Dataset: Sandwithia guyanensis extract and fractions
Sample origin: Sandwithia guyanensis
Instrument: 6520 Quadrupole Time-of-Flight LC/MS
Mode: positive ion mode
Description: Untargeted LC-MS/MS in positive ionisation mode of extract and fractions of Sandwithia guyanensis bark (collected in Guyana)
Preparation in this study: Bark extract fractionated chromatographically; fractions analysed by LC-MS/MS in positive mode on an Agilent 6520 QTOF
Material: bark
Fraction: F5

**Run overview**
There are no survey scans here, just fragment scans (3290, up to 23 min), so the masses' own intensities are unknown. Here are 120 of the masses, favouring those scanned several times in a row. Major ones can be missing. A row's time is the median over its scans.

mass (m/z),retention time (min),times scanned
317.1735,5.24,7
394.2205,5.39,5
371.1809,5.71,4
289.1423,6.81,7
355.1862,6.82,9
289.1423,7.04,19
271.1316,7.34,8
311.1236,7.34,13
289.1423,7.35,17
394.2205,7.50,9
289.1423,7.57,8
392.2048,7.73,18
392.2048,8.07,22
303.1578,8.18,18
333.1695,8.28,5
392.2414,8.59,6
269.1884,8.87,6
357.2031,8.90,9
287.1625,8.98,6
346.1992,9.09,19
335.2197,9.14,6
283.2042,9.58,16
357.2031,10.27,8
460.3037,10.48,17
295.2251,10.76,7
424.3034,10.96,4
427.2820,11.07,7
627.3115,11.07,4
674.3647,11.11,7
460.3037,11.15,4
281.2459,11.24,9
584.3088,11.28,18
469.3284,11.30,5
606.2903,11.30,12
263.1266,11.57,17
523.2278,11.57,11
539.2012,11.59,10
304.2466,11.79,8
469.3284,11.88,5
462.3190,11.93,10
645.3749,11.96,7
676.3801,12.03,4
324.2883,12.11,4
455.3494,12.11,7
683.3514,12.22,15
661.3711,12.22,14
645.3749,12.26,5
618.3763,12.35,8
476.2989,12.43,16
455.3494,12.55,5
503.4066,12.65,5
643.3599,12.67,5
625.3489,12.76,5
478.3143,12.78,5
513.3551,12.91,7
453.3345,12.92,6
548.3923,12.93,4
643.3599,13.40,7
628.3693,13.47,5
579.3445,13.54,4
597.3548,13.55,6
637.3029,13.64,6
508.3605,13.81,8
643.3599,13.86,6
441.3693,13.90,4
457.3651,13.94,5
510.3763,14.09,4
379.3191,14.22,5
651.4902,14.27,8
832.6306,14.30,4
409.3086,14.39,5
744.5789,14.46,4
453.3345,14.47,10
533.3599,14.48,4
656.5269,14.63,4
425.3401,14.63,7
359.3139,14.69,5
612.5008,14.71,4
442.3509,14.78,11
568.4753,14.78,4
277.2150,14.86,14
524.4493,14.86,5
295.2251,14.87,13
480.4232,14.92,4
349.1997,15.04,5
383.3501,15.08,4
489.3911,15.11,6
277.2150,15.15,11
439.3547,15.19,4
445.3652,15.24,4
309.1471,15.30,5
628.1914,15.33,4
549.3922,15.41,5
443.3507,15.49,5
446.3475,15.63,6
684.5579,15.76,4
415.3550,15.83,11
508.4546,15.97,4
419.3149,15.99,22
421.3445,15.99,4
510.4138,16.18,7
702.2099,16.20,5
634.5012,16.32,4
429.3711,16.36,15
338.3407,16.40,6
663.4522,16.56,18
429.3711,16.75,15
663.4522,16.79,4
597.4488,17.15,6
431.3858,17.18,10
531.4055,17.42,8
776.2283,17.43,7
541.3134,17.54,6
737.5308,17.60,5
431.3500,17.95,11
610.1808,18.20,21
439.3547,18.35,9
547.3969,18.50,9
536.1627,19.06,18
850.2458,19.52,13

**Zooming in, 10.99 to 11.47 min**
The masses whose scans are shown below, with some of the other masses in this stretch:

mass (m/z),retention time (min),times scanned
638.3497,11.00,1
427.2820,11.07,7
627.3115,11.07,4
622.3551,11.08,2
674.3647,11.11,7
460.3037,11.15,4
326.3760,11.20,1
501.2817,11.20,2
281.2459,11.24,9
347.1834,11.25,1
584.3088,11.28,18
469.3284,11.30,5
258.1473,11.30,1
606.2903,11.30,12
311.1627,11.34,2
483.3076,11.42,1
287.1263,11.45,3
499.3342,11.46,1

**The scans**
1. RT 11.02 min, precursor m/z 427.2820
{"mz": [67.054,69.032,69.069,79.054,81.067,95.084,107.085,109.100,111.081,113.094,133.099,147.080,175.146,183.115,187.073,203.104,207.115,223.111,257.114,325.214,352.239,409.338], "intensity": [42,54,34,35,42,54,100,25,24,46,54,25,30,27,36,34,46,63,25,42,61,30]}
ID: Best ion formula, uncertain: C27H39O4+.

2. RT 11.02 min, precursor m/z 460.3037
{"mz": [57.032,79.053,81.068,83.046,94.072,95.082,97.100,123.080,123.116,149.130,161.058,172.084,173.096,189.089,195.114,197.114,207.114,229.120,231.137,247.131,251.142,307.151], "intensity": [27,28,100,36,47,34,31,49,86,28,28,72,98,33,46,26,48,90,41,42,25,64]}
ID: Best ion formula, uncertain: C27H42NO5+. A better scan would help confirm this. Some main peaks are unassigned, so the spectrum may be mixed.

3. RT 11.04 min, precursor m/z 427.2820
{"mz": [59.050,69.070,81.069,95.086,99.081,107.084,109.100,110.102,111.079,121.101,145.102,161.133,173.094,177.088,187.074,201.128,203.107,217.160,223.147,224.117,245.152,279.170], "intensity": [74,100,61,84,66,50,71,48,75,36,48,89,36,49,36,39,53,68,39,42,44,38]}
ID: Best ion formula, uncertain: C27H39O4+.

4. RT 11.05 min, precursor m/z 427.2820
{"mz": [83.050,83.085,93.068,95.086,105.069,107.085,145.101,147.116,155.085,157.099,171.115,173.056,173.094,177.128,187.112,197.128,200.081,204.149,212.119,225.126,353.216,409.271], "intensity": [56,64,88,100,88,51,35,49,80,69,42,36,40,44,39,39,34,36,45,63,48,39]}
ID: Best ion formula, uncertain: C27H39O4+.

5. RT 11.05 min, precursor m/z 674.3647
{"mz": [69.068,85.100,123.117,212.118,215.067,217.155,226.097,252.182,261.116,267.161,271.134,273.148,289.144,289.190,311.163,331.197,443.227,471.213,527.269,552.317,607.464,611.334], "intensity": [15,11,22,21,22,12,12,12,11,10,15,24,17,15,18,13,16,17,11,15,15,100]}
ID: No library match. Ranked ion formulas (unconfirmed): C32H56N3O10S+, score 0.09. By mass alone: 123.117 C9H15+.

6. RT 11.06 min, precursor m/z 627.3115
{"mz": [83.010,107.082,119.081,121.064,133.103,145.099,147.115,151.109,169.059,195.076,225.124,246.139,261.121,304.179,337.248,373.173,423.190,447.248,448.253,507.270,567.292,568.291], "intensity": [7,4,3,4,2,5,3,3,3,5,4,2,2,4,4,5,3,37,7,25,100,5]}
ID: Likely formula C33H48O10 ([M+Na]+, ion C33H48NaO10+).
Peak formulas, by exact mass: m/z 83.010 C2H4NaO2+; m/z 121.064 C8H9O+; m/z 507.270 C29H40NaO6+; m/z 567.292 C31H44NaO8+

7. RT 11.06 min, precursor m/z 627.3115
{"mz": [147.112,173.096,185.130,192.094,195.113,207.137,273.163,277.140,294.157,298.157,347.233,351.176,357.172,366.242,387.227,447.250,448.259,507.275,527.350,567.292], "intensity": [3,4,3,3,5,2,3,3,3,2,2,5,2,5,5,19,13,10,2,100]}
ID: Best ion formula, uncertain: C33H48NaO10+.
Peak formulas, by exact mass: m/z 447.250 C27H36NaO4+; m/z 448.259 C27H37NaO4+•; m/z 507.275 C31H39O6+; m/z 567.292 C31H44NaO8+

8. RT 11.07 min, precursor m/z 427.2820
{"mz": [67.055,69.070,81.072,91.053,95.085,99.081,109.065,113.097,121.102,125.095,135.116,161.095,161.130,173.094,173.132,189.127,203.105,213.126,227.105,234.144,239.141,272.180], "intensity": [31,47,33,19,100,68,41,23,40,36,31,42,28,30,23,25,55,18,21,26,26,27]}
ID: Best ion formula, uncertain: C27H39O4+.
Peak formulas, by exact mass: m/z 67.055 C5H7+; m/z 69.070 C5H9+; m/z 95.085 C7H11+; m/z 99.081 C6H11O+; m/z 109.065 C7H9O+; m/z 113.097 C7H13O+; m/z 125.095 C8H13O+; m/z 135.116 C10H15+; m/z 173.132 C13H17+; m/z 189.127 C13H17O+

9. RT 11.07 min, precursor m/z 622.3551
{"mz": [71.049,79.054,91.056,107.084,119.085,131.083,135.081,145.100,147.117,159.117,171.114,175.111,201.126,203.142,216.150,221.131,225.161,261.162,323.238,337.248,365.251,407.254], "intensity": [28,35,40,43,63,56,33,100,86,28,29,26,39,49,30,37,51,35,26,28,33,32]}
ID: Elutes with scan 6, and the two masses fit one molecule, C33H48O10, as [M+Na]+ there and [M+NH4]+ here. That would make the ion C33H52NO10+.

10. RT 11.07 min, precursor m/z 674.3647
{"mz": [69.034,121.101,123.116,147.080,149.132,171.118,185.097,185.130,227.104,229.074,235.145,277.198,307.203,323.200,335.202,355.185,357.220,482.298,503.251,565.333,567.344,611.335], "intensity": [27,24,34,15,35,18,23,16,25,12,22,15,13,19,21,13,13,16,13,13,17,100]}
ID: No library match. No confident formula. By mass alone: 171.118 C13H15+, 123.116 C9H15+, 69.034 C4H5O+.

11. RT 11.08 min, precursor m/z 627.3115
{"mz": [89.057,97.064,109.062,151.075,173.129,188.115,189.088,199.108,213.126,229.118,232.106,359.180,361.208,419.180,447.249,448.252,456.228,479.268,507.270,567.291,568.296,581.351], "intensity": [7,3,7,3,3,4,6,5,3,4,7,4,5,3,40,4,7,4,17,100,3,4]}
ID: Likely formula C33H48O10 ([M+Na]+, ion C33H48NaO10+). A better scan would help confirm this.
Peak formulas, by exact mass: m/z 109.062 C5H10NaO+; m/z 189.088 C10H14NaO2+; m/z 447.249 C27H36NaO4+; m/z 507.270 C29H40NaO6+; m/z 567.291 C31H44NaO8+

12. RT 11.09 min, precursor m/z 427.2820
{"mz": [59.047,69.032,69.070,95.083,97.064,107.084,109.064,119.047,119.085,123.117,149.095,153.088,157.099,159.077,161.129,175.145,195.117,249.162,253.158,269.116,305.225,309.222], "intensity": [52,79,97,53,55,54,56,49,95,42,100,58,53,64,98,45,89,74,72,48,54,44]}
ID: Best ion formula, uncertain: C27H39O4+.

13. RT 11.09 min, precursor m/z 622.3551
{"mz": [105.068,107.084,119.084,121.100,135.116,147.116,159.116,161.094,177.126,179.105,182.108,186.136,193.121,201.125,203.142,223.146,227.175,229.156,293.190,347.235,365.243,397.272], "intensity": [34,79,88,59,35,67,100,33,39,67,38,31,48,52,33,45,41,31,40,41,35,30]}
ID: Appears at about the same time as scan 6, and together they fit one molecule, C33H48O10, as [M+Na]+ there and [M+NH4]+ here. So this ion is probably C33H52NO10+.

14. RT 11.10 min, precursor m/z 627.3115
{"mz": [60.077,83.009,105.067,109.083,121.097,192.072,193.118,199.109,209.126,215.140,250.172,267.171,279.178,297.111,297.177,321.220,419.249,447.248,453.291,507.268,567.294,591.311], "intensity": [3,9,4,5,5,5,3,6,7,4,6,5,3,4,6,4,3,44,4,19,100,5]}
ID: Likely formula C33H48O10 ([M+Na]+, ion C33H48NaO10+). A better scan would help confirm this.
Peak formulas, by exact mass: m/z 199.109 C12H16NaO+; m/z 567.294 C31H44NaO8+

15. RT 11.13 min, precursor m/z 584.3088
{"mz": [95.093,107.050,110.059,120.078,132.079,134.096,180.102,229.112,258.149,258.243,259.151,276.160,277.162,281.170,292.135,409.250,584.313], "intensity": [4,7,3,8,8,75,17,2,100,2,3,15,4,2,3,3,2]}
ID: Composition C35H42N3O5+; not identified further.
Peak formulas, by exact mass: m/z 107.050 C7H7O+; m/z 134.096 C9H12N+; m/z 180.102 C10H14NO2+; m/z 258.149 C16H20NO2+; m/z 276.160 C16H22NO3+; m/z 584.313 precursor

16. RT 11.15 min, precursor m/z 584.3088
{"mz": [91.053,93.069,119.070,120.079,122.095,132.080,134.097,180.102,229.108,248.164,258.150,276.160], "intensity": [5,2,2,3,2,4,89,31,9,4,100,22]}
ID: Composition C35H42N3O5+; not identified further.
Peak formulas, by exact mass: m/z 91.053 C7H7+; m/z 134.097 C9H12N+; m/z 180.102 C10H14NO2+; m/z 229.108 C11H17O5+; m/z 258.150 C16H20NO2+; m/z 276.160 C16H22NO3+

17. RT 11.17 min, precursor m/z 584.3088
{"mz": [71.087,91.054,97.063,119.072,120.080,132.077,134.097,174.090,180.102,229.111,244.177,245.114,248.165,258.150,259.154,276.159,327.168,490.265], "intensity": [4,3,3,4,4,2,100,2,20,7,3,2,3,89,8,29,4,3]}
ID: Likely formula C35H41N3O5 ([M+H]+, ion C35H42N3O5+).
Peak formulas, by exact mass: m/z 134.097 C9H12N+; m/z 180.102 C10H14NO2+; m/z 258.150 C16H20NO2+; m/z 276.159 C16H22NO3+
Possible structures for C35H41N3O5 [M+H]+ (probability): CC(C)CC1OC(=O)C(Cc2ccccc2)N(C)C(=O)C(Cc2ccccc2)NC(=O)C(Cc2ccccc2)N(C)C1=O (in silico) 0.14; other 0.86

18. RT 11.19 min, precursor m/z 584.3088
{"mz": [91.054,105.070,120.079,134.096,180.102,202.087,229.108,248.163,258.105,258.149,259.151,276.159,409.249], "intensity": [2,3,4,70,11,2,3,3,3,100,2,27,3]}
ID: Likely formula C35H41N3O5 ([M+H]+, ion C35H42N3O5+).
Peak formulas, by exact mass: m/z 134.096 C9H12N+; m/z 180.102 C10H14NO2+; m/z 258.149 C16H20NO2+; m/z 276.159 C16H22NO3+
Possible structures for C35H41N3O5 [M+H]+ (probability): CC(C)CC1OC(=O)C(Cc2ccccc2)N(C)C(=O)C(Cc2ccccc2)NC(=O)C(Cc2ccccc2)N(C)C1=O (in silico) 0.14; other 0.86

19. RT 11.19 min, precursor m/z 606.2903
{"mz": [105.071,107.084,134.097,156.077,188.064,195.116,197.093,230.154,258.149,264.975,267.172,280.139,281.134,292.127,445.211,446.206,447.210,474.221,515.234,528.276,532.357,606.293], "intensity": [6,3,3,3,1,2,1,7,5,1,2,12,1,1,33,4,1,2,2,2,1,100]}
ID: Elutes with scan 17, and the two masses fit one molecule, C35H41N3O5, as [M+H]+ there and [M+Na]+ here. So this ion is probably C35H41N3NaO5+.
Peak formulas, by exact mass: m/z 105.071 C8H9+; m/z 134.097 C9H12N+; m/z 156.077 C6H10N3O2+; m/z 195.116 C15H15+; m/z 230.154 C15H20NO+; m/z 258.149 C16H20NO2+; m/z 267.172 C17H24NaO+; m/z 292.127 C12H19N3NaO4+; m/z 515.234 C34H31N2O3+; m/z 528.276 C33H38NO5+; m/z 606.293 precursor

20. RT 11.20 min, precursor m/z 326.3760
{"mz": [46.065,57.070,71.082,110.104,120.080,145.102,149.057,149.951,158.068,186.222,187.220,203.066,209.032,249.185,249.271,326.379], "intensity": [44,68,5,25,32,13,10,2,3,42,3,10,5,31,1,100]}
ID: Best ion formula, uncertain: C22H48N+.
Peak formulas, by exact mass: m/z 46.065 C2H8N+; m/z 57.070 C4H9+; m/z 186.222 C12H28N+; m/z 326.379 precursor

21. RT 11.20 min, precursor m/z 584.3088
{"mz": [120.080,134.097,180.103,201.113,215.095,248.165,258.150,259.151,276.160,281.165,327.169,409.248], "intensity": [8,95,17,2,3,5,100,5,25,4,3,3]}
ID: Composition C35H42N3O5+; not identified further. Likely class: Peptidomimetics.
Peak formulas, by exact mass: m/z 120.080 C8H10N+; m/z 134.097 C9H12N+; m/z 180.103 C10H14NO2+; m/z 248.165 C15H22NO2+; m/z 258.150 C16H20NO2+; m/z 276.160 C16H22NO3+

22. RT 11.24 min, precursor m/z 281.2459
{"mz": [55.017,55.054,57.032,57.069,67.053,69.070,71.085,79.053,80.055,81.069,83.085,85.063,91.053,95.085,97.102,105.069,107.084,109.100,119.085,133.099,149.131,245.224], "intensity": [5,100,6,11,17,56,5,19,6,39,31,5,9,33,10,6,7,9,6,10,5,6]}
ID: Composition C18H33O2+; not identified further.
Peak formulas, by exact mass: m/z 55.017 C3H3O+; m/z 55.054 C4H7+; m/z 57.069 C4H9+; m/z 67.053 C5H7+; m/z 69.070 C5H9+; m/z 71.085 C5H11+; m/z 81.069 C6H9+; m/z 83.085 C6H11+; m/z 95.085 C7H11+; m/z 97.102 C7H13+; m/z 105.069 C8H9+; m/z 119.085 C9H11+

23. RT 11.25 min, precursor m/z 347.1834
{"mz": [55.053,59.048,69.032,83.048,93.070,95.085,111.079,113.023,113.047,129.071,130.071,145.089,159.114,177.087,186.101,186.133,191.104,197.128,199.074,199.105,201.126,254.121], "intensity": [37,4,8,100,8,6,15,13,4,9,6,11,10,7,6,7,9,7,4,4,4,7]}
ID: Likely formula C20H26O5 ([M+H]+, ion C20H27O5+).
Peak formulas, by exact mass: m/z 55.053 C4H7+; m/z 83.048 C5H7O+; m/z 93.070 C7H9+; m/z 95.085 C7H11+; m/z 113.023 C5H5O3+; m/z 129.071 C10H9+
Possible structures (probability): CC(C)=CC(=O)OC1C2C(CC(C)C3C(O)CC(=O)C13C)OC(=O)C2C as [M+H-H2O]+ 0.09; Senecioylplenolin, CC(C)=CC(=O)OC1C2C(CC(C)C3C=CC(=O)C31C)OC(=O)C2C as [M+H]+ 0.03; other 0.88

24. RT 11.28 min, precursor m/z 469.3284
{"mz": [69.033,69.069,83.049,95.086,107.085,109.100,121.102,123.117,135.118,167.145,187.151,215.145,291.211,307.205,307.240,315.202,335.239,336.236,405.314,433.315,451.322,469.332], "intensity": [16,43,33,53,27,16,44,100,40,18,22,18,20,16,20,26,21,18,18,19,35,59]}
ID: Composition C30H45O4+; not identified further.
Peak formulas, by exact mass: m/z 69.033 C4H5O+; m/z 69.069 C5H9+; m/z 83.049 C5H7O+; m/z 95.086 C7H11+; m/z 107.085 C8H11+; m/z 123.117 C9H15+; m/z 291.211 C22H27+; m/z 307.205 C22H27O+; m/z 405.314 C29H41O+; m/z 451.322 C30H43O3+; m/z 469.332 precursor

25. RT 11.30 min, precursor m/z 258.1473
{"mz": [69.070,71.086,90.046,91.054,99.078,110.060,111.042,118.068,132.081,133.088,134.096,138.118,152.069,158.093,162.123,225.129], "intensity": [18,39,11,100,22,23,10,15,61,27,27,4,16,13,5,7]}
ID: Best ion formula, uncertain: C16H20NO2+.
Peak formulas, by exact mass: m/z 69.070 C5H9+; m/z 71.086 C5H11+; m/z 90.046 C7H6+•; m/z 91.054 C7H7+; m/z 110.060 C6H8NO+; m/z 132.081 C9H10N+; m/z 134.096 C9H12N+

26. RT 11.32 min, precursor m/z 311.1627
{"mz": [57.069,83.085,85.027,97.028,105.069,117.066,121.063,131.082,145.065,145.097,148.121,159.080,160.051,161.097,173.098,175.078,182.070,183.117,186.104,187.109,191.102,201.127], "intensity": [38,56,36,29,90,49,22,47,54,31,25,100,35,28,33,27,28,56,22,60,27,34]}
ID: Composition C20H23O3+; not identified further.

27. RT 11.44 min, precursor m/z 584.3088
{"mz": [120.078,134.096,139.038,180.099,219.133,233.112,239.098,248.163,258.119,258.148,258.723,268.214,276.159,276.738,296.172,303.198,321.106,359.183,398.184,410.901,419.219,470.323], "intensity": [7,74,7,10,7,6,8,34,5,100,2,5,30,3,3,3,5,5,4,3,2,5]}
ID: Likely formula C35H41N3O5 ([M+H]+, ion C35H42N3O5+).
Peak formulas, by exact mass: m/z 134.096 C9H12N+; m/z 219.133 C9H19N2O4+; m/z 233.112 C9H17N2O5+; m/z 258.148 C16H20NO2+; m/z 276.159 C16H22NO3+
Possible structures for C35H41N3O5 [M+H]+ (probability): CC(C)CC1OC(=O)C(Cc2ccccc2)N(C)C(=O)C(Cc2ccccc2)NC(=O)C(Cc2ccccc2)N(C)C1=O (in silico) 0.14; other 0.86

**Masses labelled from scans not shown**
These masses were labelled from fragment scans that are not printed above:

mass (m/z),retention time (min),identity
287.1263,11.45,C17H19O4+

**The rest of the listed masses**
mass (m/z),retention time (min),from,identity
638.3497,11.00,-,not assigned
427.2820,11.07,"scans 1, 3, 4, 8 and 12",tentatively C27H39O4+
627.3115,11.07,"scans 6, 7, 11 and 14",probably C33H48O10 [M+Na]+
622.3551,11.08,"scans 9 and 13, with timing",probably [M+NH4]+ of the molecule that gives 627.3115 (C33H48O10)
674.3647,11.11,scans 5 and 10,not assigned
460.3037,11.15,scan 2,tentatively C27H42NO5+ (the spectrum may be mixed)
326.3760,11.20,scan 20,tentatively C22H48N+
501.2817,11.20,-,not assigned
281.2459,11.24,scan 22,C18H33O2+
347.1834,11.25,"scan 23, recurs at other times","probably C20H26O5 [M+H]+ (perhaps background, or a peak's tail)"
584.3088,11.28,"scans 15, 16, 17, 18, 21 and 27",probably C35H41N3O5 [M+H]+
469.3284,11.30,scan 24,C30H45O4+
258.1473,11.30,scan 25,tentatively C16H20NO2+
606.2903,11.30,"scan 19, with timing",probably [M+Na]+ of the molecule that gives 584.3088 (C35H41N3O5)
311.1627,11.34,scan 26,probably C20H23O3+
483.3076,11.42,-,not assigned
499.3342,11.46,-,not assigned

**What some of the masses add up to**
- At 11.07 min, 2 masses probably come from one molecule, C33H48O10: 627.3115 [M+Na]+ and 622.3551 [M+NH4]+.
- At 11.28 min, 2 masses probably come from one molecule, C35H41N3O5: 584.3088 [M+H]+ and 606.2903 [M+Na]+.